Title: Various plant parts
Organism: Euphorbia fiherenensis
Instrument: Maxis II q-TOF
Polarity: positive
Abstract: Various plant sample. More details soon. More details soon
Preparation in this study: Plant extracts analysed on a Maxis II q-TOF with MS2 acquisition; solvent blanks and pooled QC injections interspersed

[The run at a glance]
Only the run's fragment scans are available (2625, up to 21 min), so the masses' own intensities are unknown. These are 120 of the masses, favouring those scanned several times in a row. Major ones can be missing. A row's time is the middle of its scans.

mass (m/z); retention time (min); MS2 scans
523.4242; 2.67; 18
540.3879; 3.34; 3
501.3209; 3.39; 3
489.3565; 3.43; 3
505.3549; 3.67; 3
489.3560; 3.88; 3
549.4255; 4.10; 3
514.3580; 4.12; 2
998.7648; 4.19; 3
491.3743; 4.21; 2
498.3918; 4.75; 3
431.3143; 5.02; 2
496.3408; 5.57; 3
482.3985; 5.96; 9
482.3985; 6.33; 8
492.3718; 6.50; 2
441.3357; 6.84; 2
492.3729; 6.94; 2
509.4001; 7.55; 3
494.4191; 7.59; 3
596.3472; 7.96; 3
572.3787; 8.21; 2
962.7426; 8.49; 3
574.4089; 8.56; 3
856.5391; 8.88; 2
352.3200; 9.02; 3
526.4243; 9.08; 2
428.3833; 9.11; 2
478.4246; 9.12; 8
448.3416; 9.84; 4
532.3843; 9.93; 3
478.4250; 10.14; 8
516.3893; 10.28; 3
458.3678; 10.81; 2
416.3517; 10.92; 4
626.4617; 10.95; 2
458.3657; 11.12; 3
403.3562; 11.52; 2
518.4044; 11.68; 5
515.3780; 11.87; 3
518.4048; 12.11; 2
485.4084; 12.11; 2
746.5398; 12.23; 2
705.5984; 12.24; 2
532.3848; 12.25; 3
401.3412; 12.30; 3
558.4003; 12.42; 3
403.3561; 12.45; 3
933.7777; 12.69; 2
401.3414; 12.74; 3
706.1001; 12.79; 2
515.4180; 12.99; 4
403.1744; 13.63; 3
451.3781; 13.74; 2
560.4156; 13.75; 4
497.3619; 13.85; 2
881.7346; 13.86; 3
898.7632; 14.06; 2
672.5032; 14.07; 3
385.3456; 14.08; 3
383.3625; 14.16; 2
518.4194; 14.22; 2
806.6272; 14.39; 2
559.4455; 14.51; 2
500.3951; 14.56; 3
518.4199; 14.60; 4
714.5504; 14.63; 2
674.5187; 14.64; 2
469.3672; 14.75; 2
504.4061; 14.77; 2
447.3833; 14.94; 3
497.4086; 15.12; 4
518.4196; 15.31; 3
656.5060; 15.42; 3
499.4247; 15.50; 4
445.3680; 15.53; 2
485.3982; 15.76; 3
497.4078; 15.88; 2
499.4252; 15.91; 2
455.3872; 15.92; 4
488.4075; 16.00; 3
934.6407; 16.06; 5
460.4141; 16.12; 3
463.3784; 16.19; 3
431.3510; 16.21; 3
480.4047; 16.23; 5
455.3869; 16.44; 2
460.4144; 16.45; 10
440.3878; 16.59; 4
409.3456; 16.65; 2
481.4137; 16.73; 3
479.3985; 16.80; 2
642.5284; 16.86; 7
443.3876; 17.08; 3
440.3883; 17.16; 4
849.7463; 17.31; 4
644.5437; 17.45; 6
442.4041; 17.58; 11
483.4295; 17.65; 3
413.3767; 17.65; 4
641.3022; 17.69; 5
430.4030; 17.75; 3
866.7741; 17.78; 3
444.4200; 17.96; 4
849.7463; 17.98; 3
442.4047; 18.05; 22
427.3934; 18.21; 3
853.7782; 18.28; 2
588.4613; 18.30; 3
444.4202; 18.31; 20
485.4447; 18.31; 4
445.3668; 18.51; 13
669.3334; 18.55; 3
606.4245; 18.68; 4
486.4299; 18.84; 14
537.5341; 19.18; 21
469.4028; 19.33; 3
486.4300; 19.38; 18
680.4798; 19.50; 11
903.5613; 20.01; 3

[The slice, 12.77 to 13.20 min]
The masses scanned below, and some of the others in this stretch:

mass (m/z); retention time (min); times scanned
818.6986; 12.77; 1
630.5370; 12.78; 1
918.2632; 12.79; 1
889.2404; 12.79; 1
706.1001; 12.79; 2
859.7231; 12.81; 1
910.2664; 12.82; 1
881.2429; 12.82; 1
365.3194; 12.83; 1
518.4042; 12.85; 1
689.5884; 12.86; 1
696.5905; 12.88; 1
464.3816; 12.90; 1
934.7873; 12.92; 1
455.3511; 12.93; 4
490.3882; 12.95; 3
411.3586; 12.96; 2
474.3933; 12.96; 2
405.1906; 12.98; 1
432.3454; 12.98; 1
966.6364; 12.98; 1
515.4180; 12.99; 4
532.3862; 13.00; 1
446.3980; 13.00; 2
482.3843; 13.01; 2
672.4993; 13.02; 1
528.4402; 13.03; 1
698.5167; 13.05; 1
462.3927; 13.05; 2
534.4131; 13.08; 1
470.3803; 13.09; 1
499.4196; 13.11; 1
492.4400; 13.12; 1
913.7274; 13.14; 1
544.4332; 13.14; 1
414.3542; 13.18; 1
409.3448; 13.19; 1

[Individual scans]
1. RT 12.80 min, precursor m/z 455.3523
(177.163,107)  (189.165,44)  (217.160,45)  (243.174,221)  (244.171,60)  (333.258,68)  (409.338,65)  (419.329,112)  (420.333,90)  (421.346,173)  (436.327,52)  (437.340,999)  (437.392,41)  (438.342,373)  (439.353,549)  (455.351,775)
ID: Fragments: 437.340 C30H45O2+, 419.329 C30H43O+, 243.174 C17H23O+, 217.160 C15H21O+. Likely formula C30H46O3 ([M+H]+, ion C30H47O3+). Confidence 0.77.

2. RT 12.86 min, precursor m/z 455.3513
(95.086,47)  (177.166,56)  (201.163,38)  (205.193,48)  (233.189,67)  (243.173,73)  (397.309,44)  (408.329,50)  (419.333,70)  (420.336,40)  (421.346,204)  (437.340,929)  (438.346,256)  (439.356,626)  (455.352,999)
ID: Composition C30H47O3+; not identified further.

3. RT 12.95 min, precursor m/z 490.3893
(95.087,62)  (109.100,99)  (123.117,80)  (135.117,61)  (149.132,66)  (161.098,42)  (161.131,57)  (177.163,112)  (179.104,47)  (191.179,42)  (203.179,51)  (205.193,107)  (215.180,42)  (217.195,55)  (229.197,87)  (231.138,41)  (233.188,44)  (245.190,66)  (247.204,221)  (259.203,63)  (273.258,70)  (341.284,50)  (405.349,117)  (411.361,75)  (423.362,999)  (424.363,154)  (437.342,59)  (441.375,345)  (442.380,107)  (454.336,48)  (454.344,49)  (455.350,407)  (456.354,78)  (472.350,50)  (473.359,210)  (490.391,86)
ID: Best ion formula, uncertain: C30H52NO4+.

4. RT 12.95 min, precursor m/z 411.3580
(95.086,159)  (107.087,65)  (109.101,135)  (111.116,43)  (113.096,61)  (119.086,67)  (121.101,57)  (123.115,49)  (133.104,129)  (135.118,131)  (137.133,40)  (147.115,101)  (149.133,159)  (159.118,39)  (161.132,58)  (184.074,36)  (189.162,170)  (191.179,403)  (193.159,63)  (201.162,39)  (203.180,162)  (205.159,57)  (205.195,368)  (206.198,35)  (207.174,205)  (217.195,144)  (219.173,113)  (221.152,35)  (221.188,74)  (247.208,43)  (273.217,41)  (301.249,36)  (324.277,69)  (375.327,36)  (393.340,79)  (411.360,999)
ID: Peaks explained: 207.174 C14H23O+, 205.195 C15H25+, 95.086 C7H11+. Composition C29H47O+; not identified further. Confidence 1.00.

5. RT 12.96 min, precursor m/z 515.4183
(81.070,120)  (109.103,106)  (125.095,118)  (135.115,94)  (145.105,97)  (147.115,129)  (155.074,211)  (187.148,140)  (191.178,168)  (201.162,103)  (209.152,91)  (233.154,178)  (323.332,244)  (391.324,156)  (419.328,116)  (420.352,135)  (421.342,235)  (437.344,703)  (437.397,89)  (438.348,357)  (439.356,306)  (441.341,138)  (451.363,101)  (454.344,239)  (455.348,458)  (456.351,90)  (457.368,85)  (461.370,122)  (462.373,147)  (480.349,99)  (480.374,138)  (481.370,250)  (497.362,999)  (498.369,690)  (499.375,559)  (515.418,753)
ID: Best ion formula, uncertain: C32H55N2O3+. Another ion of the same compound would help confirm this. Confidence 0.81.

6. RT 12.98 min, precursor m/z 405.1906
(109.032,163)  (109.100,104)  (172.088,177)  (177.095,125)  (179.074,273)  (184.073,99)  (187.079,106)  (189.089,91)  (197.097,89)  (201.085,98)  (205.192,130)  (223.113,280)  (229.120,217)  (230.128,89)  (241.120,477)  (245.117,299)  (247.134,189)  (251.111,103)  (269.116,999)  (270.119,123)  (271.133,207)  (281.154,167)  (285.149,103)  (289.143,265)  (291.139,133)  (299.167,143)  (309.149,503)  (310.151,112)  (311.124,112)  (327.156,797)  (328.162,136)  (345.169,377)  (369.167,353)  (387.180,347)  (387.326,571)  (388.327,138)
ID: Assigned ions: 327.156 C20H23O4+, 309.149 C20H21O3+, 269.116 C17H17O3+. Likely formula C22H28O7 ([M+H]+, ion C22H29O7+). Confidence 0.83.

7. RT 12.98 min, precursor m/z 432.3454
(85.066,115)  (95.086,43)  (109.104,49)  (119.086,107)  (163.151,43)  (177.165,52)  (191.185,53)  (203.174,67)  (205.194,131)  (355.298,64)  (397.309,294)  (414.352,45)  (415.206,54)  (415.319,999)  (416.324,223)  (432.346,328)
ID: Assigned product ions: 415.319 C27H43O3+, 397.309 C27H41O2+. Best ion formula, uncertain: C27H46NO3+. Confidence 0.87.

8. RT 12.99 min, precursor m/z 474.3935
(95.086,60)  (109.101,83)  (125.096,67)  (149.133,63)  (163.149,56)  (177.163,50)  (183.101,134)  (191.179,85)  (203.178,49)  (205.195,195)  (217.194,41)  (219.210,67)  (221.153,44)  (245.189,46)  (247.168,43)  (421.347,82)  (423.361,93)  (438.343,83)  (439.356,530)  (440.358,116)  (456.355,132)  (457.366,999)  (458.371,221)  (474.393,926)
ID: Best ion formula, uncertain: C30H52NO3+. A better scan would help confirm this. Confidence 0.88.

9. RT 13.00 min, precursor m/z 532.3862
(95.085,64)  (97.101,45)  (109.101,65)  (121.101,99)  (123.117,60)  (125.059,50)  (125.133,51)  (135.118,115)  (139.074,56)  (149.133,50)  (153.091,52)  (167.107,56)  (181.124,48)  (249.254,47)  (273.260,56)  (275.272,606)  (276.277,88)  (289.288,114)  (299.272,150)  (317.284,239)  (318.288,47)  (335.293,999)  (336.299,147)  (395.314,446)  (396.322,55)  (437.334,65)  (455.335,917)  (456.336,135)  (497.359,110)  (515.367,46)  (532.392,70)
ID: Peaks explained: 455.335 C26H47O6+, 395.314 C24H43O4+, 335.293 C22H39O2+, 275.272 C20H35+. Likely formula C28H50O8 ([M+NH4]+, ion C28H54NO8+). Confidence 0.98.

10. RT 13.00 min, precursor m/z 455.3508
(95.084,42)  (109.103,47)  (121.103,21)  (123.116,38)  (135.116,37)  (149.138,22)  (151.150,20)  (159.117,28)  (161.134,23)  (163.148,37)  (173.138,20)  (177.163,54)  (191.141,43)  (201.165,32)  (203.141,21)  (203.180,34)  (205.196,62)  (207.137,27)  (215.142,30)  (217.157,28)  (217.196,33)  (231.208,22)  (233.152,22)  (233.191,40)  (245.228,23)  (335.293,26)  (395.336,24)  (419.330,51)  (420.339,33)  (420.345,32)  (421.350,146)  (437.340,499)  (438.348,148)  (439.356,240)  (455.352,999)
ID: Fragments: 437.340 C30H45O2+, 419.330 C30H43O+, 205.196 C15H25+, 109.103 C8H13+. Composition C30H47O3+; not identified further. Confidence 1.00.

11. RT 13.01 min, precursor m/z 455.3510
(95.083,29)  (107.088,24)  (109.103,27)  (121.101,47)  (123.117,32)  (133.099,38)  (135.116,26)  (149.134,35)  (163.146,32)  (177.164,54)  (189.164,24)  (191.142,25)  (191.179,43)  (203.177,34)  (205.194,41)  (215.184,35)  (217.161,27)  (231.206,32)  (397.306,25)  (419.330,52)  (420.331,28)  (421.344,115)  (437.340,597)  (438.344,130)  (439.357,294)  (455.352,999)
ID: Likely formula C30H46O3 ([M+H]+, ion C30H47O3+). Confidence 0.80.

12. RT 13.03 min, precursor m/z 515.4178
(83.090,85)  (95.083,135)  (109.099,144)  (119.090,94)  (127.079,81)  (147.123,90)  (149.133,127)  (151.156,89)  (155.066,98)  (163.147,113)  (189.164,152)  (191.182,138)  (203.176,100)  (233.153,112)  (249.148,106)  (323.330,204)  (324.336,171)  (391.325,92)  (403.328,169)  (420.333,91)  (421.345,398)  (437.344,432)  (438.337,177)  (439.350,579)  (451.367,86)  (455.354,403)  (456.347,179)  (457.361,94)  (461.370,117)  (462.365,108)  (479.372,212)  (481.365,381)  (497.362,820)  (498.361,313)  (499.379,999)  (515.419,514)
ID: Best ion formula, uncertain: C32H55N2O3+. Another ion of the same compound would help confirm this. Confidence 0.80.

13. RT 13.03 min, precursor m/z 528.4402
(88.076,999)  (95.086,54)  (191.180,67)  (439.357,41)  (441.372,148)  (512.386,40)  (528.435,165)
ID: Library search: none. No formula scored well. Small ions: 95.086 C7H11+, 88.076 C4H10NO+.

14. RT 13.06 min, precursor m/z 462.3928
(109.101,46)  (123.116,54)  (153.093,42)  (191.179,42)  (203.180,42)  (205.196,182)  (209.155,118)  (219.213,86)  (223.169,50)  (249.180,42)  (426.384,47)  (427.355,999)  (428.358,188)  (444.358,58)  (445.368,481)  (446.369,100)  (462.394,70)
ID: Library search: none. Tentative formulas, best first: C24H52N3O5+ 0.29; C27H53NNaO3+ 0.09. Neutral losses: NH3 to 445.368, H2O + NH3 to 427.355.

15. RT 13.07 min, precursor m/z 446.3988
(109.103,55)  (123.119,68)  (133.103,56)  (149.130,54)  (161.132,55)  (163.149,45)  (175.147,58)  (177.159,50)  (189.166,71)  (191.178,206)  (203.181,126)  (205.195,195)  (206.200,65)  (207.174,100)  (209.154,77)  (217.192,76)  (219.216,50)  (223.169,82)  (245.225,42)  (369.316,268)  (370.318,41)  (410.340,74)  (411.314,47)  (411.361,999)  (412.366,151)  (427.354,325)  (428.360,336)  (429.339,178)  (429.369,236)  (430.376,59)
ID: Best ion formula, uncertain: C29H52NO2+. Confidence 0.81.

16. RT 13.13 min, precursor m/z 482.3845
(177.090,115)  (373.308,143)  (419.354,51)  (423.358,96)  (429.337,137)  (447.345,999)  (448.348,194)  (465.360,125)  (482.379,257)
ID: Likely formula C28H48O5 ([M+NH4]+, ion C28H52NO5+). Confidence 0.72.

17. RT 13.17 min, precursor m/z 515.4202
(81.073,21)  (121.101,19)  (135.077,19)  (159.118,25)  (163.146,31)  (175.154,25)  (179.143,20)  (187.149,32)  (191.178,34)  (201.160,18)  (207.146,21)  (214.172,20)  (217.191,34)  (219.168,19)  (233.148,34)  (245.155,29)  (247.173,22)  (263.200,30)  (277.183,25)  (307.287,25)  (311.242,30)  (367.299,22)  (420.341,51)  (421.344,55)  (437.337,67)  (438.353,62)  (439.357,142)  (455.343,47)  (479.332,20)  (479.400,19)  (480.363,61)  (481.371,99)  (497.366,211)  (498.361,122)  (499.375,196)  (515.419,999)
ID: Best ion formula, uncertain: C32H55N2O3+. Another ion of the same compound would help confirm this.

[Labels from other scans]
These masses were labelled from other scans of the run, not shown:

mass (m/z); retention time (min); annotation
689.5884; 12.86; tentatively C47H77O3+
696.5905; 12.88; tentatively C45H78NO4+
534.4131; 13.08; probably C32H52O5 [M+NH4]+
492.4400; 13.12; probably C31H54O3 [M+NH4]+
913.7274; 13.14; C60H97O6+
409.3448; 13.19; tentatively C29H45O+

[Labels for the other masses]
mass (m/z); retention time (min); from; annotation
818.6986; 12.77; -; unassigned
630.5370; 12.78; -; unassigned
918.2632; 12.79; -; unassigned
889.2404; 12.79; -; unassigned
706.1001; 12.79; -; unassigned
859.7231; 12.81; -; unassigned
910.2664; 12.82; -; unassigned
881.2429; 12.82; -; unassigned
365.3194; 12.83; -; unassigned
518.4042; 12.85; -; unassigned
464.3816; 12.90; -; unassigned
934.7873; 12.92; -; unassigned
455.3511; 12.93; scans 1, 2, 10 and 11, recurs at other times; probably C30H46O3 [M+H]+ (perhaps background, or a peak's tail)
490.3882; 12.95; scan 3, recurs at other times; tentatively C30H52NO4+ (perhaps background, or a peak's tail)
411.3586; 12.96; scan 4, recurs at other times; C29H47O+ (perhaps background, or a peak's tail)
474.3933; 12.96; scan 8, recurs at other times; tentatively C30H52NO3+ (perhaps background, or a peak's tail)
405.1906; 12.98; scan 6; probably C22H28O7 [M+H]+
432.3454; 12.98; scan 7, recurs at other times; tentatively C27H46NO3+ (perhaps background, or a peak's tail)
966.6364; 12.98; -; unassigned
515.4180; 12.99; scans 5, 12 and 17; tentatively C32H55N2O3+
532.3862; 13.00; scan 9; probably C28H50O8 [M+NH4]+
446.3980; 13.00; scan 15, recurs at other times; tentatively C29H52NO2+ (perhaps background, or a peak's tail)
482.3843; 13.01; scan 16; probably C28H48O5 [M+NH4]+
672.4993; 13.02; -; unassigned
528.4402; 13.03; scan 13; unassigned
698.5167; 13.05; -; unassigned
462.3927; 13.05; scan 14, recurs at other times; unassigned (perhaps background, or a peak's tail)
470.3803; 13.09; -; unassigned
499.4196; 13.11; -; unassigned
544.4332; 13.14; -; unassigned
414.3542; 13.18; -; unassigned